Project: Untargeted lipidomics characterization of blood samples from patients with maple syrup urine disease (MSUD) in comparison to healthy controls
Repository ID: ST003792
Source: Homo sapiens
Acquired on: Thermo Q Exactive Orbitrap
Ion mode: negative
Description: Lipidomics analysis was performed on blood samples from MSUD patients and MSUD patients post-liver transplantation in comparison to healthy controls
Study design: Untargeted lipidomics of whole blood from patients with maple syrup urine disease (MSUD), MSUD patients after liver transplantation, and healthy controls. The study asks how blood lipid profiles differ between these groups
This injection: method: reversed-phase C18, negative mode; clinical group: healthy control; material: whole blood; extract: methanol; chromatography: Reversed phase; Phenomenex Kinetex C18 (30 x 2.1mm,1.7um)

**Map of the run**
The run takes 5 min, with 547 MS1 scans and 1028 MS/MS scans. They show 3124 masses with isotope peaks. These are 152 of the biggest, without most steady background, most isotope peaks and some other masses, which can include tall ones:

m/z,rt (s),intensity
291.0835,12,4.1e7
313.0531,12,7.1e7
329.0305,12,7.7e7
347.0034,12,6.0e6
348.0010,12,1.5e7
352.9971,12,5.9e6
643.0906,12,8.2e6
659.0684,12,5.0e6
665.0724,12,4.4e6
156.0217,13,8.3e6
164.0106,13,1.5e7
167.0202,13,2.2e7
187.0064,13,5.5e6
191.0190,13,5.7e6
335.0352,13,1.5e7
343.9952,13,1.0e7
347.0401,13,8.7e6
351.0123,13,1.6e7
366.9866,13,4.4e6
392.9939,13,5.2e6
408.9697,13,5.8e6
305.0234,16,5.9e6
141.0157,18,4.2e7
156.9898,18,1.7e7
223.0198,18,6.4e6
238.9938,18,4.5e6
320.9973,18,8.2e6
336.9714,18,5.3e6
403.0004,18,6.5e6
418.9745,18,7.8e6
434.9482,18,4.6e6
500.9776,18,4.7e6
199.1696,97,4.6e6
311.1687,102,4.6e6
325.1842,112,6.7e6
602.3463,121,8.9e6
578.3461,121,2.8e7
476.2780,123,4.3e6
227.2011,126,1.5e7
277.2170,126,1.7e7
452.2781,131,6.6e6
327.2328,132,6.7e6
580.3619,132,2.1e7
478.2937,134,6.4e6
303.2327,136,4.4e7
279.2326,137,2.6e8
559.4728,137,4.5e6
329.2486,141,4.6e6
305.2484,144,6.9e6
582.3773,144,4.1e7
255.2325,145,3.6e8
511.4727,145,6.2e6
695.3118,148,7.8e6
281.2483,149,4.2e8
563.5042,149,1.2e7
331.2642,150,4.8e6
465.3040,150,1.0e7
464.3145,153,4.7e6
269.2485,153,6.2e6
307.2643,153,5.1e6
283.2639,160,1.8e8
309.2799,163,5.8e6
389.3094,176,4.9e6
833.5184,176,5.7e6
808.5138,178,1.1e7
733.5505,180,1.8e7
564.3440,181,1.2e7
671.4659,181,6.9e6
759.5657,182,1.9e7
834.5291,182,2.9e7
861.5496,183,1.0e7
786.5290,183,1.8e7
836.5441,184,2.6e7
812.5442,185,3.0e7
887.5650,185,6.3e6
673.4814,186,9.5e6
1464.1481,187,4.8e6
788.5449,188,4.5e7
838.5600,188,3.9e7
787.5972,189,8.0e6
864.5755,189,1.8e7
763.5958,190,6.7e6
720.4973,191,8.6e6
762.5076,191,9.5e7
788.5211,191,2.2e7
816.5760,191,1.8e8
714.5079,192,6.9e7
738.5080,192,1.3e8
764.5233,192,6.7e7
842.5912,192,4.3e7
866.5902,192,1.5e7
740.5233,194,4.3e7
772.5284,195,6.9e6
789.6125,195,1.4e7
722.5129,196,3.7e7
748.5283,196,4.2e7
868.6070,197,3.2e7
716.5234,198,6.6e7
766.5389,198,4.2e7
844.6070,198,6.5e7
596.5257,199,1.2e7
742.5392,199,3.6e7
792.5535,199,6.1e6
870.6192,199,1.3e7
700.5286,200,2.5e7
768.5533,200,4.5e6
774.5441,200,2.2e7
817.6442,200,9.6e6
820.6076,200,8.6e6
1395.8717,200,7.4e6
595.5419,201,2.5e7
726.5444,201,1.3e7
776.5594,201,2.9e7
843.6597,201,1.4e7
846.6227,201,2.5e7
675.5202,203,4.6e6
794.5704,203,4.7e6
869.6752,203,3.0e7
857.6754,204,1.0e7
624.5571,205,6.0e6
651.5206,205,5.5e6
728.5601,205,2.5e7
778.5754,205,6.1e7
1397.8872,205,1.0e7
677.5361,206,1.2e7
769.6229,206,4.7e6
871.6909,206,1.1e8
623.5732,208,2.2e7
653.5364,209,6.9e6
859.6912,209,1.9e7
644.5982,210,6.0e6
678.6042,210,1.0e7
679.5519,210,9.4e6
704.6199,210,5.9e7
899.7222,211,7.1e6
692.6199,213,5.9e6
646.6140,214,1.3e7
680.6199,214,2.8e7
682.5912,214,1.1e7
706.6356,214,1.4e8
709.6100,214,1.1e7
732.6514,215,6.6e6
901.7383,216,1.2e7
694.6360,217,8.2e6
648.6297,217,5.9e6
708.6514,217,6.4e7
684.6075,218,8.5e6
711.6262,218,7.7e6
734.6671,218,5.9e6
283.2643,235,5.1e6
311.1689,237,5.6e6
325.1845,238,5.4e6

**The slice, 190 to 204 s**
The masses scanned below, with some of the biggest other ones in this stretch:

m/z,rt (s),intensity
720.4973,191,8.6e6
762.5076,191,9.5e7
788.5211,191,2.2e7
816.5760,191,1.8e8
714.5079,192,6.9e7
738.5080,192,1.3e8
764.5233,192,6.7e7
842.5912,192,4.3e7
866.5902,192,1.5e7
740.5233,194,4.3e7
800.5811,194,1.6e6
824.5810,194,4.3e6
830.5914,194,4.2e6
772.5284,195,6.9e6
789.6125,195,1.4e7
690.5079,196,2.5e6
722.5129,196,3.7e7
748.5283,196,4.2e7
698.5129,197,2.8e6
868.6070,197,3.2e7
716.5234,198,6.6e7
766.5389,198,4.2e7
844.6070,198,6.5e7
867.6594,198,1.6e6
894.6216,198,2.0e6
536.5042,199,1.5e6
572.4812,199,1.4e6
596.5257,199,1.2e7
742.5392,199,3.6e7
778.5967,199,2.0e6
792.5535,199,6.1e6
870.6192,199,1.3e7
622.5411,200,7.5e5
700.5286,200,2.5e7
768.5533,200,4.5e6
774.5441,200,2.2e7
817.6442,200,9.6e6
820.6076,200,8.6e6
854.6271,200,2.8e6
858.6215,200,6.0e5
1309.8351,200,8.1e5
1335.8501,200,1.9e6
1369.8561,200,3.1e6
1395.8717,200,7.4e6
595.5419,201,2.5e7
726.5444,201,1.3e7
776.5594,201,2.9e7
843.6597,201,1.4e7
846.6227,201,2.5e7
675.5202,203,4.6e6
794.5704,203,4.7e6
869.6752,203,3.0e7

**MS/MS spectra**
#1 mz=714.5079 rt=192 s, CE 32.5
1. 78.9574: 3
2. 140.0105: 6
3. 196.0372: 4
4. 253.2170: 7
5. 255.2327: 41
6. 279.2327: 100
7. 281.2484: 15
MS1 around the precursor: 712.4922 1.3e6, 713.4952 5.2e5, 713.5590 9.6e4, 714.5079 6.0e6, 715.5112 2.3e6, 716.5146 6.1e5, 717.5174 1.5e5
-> Lipid: PE 16:0_18:2 (C39H74NO8P, [M-H]-).
Assigned peaks:
  m/z 253.2170 C16H29O2-
  m/z 255.2327 C16H31O2-
  m/z 279.2327 C18H31O2-
  m/z 281.2484 C18H33O2-

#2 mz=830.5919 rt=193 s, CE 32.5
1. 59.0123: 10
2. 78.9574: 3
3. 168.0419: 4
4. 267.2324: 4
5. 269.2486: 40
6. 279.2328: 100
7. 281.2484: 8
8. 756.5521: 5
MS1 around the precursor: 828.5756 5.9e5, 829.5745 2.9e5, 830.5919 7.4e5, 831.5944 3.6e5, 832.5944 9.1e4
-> Fragments are those of a phosphatidylcholine. Mass fits PC 17:0_18:2, C43H82NO8P, as [M+CH3COO]-.
Assigned peaks:
  m/z 267.2324 C17H31O2-
  m/z 269.2486 C17H33O2-
  m/z 279.2328 C18H31O2-
  m/z 281.2484 C18H33O2-
  m/z 756.5521 C42H79NO8P- (C3H6O2 lost)

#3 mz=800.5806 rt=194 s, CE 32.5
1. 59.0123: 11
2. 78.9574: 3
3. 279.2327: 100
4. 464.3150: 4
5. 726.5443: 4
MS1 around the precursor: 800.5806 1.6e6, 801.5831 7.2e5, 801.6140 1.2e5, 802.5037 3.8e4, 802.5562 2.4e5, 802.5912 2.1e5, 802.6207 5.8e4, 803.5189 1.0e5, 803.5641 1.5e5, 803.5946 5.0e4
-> C44H83NO9P-; most likely C42H80NO7P as [M+CH3COO]-. No structure assigned. Likely class: Glycerophospholipids.
Assigned peaks:
  m/z 279.2327 C18H31O2-
  m/z 464.3150 C23H47NO6P-
  m/z 726.5443 C41H77NO7P- (C3H6O2 lost)

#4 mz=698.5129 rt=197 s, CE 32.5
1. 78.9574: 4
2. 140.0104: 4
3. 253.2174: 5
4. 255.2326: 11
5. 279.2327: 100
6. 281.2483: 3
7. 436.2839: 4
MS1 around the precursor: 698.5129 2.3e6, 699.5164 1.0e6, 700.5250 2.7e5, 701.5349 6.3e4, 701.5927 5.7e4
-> C39H73NO7P-; most likely C39H74NO7P as [M-H]-. No structure assigned. Likely class: Glycerophospholipids.
Assigned peaks:
  m/z 253.2174 C16H29O2-
  m/z 255.2326 C16H31O2-
  m/z 279.2327 C18H31O2-
  m/z 436.2839 C21H43NO6P-

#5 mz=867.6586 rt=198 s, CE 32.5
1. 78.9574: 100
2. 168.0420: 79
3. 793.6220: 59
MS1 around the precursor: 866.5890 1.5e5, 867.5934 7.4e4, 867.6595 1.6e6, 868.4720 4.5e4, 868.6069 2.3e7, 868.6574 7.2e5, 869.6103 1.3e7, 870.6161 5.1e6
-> The ion is C49H92N2O8P-. Likely class: Sphingolipids.
Assigned peaks:
  m/z 168.0420 C4H11NO4P-
  m/z 793.6220 C46H86N2O6P- (C3H6O2 lost)

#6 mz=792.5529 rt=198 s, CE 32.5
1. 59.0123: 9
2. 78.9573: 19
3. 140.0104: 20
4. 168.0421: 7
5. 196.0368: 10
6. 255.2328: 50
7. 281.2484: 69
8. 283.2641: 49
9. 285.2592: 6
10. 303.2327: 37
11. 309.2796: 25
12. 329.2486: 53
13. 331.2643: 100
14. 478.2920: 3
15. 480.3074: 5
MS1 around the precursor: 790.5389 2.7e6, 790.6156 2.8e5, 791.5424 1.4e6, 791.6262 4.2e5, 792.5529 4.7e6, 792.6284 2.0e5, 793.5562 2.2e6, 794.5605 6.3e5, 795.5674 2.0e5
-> Fragments are those of a phosphatidylethanolamine. Mass fits PE 40:5, C45H80NO8P, as [M-H]-.
Assigned peaks:
  m/z 140.0104 C6H4O4-•
  m/z 168.0421 C4H11NO4P-
  m/z 196.0368 C5H11NO5P-
  m/z 255.2328 C16H31O2-
  m/z 281.2484 C18H33O2-
  m/z 283.2641 C18H35O2-
  m/z 285.2592 C21H33-
  m/z 303.2327 C20H31O2-
  m/z 309.2796 C20H37O2-
  m/z 329.2486 C22H33O2-
  m/z 331.2643 C22H35O2-

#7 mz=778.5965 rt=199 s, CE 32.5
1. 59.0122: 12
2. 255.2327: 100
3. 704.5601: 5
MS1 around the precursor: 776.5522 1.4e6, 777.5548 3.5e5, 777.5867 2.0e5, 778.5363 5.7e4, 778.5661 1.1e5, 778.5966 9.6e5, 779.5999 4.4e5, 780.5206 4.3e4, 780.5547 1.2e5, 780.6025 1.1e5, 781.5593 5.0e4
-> C42H85NO9P-; most likely C40H82NO7P as [M+CH3COO]-. No structure assigned. Likely class: Glycerophospholipids.
Assigned peaks:
  m/z 255.2327 C16H31O2-
  m/z 704.5601 C39H79NO7P- (C3H6O2 lost)

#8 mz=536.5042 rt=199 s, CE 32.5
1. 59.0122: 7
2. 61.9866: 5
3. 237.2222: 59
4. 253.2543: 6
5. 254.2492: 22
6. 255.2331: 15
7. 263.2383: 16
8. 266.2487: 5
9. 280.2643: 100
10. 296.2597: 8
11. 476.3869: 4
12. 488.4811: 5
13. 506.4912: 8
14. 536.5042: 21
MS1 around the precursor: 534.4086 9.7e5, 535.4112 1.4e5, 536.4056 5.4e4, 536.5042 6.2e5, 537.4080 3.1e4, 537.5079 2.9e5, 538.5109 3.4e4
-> C34H67NO3, seen as [M-H]-: Cer 34:1;O2. Belongs to ceramide.
Assigned peaks:
  m/z 237.2222 C16H29O-
  m/z 254.2492 C16H32NO-
  m/z 255.2331 C16H31O2-
  m/z 263.2383 C18H31O-
  m/z 280.2643 C18H34NO-
  m/z 296.2597 C18H34NO2-
  m/z 536.5042 precursor

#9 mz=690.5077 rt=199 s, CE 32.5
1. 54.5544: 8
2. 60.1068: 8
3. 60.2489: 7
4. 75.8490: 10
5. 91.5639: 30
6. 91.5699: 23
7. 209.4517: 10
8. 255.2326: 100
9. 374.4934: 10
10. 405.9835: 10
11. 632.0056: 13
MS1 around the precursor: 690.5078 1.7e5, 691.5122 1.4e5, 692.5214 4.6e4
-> Tentatively the lipid PE 32:0 (C37H74NO8P, [M-H]-).
Assigned peaks:
  m/z 255.2326 C16H31O2-

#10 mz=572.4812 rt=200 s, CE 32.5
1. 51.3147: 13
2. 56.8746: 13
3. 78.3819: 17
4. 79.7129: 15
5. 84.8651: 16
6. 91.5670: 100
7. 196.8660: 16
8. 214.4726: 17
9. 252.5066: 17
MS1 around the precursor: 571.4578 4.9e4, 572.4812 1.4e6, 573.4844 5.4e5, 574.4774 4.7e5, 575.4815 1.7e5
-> Comes out with scan 8, and together they fit one molecule, C34H67NO3, as [M-H]- there and [M+Cl]- here. That would make the ion C34H67ClNO3-.

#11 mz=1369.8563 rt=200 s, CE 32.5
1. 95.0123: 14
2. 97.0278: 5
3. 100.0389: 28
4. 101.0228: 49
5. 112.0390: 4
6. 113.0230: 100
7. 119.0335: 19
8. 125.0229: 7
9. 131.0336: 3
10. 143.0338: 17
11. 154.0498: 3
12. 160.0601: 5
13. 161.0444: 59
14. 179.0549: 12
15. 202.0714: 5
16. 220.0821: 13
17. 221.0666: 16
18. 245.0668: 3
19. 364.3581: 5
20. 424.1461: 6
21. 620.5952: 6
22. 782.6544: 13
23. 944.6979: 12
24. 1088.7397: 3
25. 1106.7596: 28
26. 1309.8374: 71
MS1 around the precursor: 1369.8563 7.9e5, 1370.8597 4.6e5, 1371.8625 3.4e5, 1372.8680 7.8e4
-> Best ion formula, uncertain: C68H125N2O25-.

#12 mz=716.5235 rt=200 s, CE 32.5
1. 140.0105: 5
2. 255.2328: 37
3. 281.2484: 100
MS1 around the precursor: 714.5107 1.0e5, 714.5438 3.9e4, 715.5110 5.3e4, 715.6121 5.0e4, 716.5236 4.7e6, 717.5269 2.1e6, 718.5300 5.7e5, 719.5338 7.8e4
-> PE 16:0_18:1, C39H76NO8P, [M-H]-; phosphatidylethanolamine by its class-specific fragments.
Assigned peaks:
  m/z 255.2328 C16H31O2-
  m/z 281.2484 C18H33O2-

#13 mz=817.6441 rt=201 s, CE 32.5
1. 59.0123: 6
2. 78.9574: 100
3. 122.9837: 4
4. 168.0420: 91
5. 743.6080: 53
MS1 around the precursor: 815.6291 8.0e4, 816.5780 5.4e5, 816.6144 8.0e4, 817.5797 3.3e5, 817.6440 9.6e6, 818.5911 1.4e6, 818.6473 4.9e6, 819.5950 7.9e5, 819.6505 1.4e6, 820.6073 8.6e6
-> The ion is C45H90N2O8P-. Likely class: Sphingolipids.
Assigned peaks:
  m/z 168.0420 C4H11NO4P-
  m/z 743.6080 C42H84N2O6P- (C3H6O2 lost)

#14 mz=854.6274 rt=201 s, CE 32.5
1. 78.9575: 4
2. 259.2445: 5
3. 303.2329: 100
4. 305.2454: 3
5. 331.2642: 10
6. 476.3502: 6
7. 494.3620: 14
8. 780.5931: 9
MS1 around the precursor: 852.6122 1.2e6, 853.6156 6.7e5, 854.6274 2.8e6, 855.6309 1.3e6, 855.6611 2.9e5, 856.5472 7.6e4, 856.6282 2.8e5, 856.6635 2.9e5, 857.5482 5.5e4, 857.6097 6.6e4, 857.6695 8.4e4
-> Likely the lipid PC O-38:4 (C46H86NO7P, [M+CH3COO]-).
Assigned peaks:
  m/z 303.2329 C20H31O2-
  m/z 331.2642 C22H35O2-
  m/z 476.3502 C25H51NO5P-
  m/z 494.3620 C25H53NO6P-

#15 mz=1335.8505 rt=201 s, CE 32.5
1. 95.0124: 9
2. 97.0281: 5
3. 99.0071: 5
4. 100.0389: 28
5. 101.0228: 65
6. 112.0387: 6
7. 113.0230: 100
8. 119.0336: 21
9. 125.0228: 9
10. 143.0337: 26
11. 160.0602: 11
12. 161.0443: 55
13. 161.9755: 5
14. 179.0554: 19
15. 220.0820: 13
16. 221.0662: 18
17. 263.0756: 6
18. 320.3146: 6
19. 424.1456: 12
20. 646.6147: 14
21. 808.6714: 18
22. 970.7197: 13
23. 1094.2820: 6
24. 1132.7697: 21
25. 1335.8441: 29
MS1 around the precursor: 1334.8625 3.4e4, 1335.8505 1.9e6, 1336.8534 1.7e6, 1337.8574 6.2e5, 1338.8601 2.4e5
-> Best ion formula, uncertain: C68H123N2O23-.

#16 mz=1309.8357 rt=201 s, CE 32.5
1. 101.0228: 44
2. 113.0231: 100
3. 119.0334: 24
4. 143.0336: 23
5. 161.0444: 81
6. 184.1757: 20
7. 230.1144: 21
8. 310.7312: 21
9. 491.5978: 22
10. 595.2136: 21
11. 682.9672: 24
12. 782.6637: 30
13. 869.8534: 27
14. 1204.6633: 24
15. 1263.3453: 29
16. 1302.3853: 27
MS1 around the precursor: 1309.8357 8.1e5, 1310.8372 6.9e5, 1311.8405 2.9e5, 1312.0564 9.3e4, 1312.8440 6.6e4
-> Appears at about the same time as scan 11, which has this ion among its fragments, so it may be a piece formed before the scan. Without that clue: C66H121N2O23-; most likely C66H122N2O23 as [M-H]-. No structure assigned.

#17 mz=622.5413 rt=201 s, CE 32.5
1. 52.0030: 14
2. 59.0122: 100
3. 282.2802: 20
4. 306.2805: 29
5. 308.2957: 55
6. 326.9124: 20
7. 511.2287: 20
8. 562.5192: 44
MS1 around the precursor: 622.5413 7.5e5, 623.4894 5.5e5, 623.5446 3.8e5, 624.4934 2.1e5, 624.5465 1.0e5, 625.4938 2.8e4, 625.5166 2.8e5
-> The ion is C38H72NO5-. Much of the strong signal is not assigned to this ion.

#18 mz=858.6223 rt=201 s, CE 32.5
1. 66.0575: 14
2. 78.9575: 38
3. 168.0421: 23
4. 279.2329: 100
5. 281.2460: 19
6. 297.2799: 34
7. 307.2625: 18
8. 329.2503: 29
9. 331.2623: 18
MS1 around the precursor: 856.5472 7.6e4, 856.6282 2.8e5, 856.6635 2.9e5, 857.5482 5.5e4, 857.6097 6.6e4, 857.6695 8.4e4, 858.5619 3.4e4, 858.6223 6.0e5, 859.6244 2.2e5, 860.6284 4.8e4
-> Likely the lipid PC 38:2 (C46H88NO8P, [M+HCOO]-).
Assigned peaks:
  m/z 168.0421 C4H11NO4P-
  m/z 279.2329 C18H31O2-
  m/z 297.2799 C19H37O2-

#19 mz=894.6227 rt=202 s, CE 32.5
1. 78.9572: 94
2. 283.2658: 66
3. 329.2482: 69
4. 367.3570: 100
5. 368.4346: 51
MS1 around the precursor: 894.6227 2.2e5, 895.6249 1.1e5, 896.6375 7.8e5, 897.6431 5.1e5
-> Tentatively the lipid PE 44:5 (C49H88NO8P, [M+HCOO]-).

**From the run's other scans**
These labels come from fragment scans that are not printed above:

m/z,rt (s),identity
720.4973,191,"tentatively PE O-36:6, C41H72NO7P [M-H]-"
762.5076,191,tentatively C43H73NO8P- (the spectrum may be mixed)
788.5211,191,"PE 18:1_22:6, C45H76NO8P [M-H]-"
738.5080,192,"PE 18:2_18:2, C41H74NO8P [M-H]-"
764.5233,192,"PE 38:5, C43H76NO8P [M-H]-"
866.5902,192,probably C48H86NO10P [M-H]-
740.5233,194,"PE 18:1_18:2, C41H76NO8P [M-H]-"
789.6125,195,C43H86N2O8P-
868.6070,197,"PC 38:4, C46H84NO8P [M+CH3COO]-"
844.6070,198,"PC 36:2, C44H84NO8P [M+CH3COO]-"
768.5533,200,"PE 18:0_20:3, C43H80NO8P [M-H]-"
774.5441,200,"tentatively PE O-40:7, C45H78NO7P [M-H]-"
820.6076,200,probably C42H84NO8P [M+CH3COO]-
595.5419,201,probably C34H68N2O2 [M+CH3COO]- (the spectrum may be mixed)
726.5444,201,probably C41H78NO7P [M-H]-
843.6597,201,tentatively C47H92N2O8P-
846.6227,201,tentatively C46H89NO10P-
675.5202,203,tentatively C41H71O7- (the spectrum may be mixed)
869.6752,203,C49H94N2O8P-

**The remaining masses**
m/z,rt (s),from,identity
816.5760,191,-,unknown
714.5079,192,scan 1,"PE 16:0_18:2, C39H74NO8P [M-H]-"
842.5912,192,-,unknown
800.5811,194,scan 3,probably C42H80NO7P [M+CH3COO]-
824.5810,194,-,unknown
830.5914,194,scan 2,"PC 17:0_18:2, C43H82NO8P [M+CH3COO]-"
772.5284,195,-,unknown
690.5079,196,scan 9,"tentatively PE 32:0, C37H74NO8P [M-H]-"
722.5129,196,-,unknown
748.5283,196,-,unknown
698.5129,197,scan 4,probably C39H74NO7P [M-H]-
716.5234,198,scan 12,"PE 16:0_18:1, C39H76NO8P [M-H]-"
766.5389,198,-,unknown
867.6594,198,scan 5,C49H92N2O8P-
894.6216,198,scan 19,"tentatively PE 44:5, C49H88NO8P [M+HCOO]-"
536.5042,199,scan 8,"putatively Cer 34:1;O2, C34H67NO3 [M-H]-"
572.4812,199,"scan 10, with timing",probably [M+Cl]- of the molecule that gives 536.5042 (putatively Cer 34:1;O2)
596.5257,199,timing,probably [M+CH3COO]- of the molecule that gives 536.5042 (putatively Cer 34:1;O2)
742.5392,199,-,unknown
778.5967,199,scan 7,probably C40H82NO7P [M+CH3COO]-
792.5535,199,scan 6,"PE 40:5, C45H80NO8P [M-H]-"
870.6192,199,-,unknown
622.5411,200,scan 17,probably C38H72NO5- (the spectrum may be mixed)
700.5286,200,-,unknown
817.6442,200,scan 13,C45H90N2O8P-
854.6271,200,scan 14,"likely PC O-38:4, C46H86NO7P [M+CH3COO]-"
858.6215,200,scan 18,"likely PC 38:2, C46H88NO8P [M+HCOO]-"
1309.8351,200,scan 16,probably C66H122N2O23 [M-H]-
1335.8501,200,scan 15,tentatively C68H123N2O23-
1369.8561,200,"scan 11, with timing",probably [M+CH3COO]- of the molecule that gives 1309.8351 (C66H122N2O23)
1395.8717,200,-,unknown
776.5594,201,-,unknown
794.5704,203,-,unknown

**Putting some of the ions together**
- At 199 s, 3 masses probably come from one molecule, putatively Cer 34:1;O2 (C34H67NO3): 536.5042 [M-H]-, 596.5257 [M+CH3COO]- and 572.4812 [M+Cl]-.
- At 200 s, 2 masses probably come from one molecule, C66H122N2O23: 1309.8351 [M-H]- and 1369.8561 [M+CH3COO]-.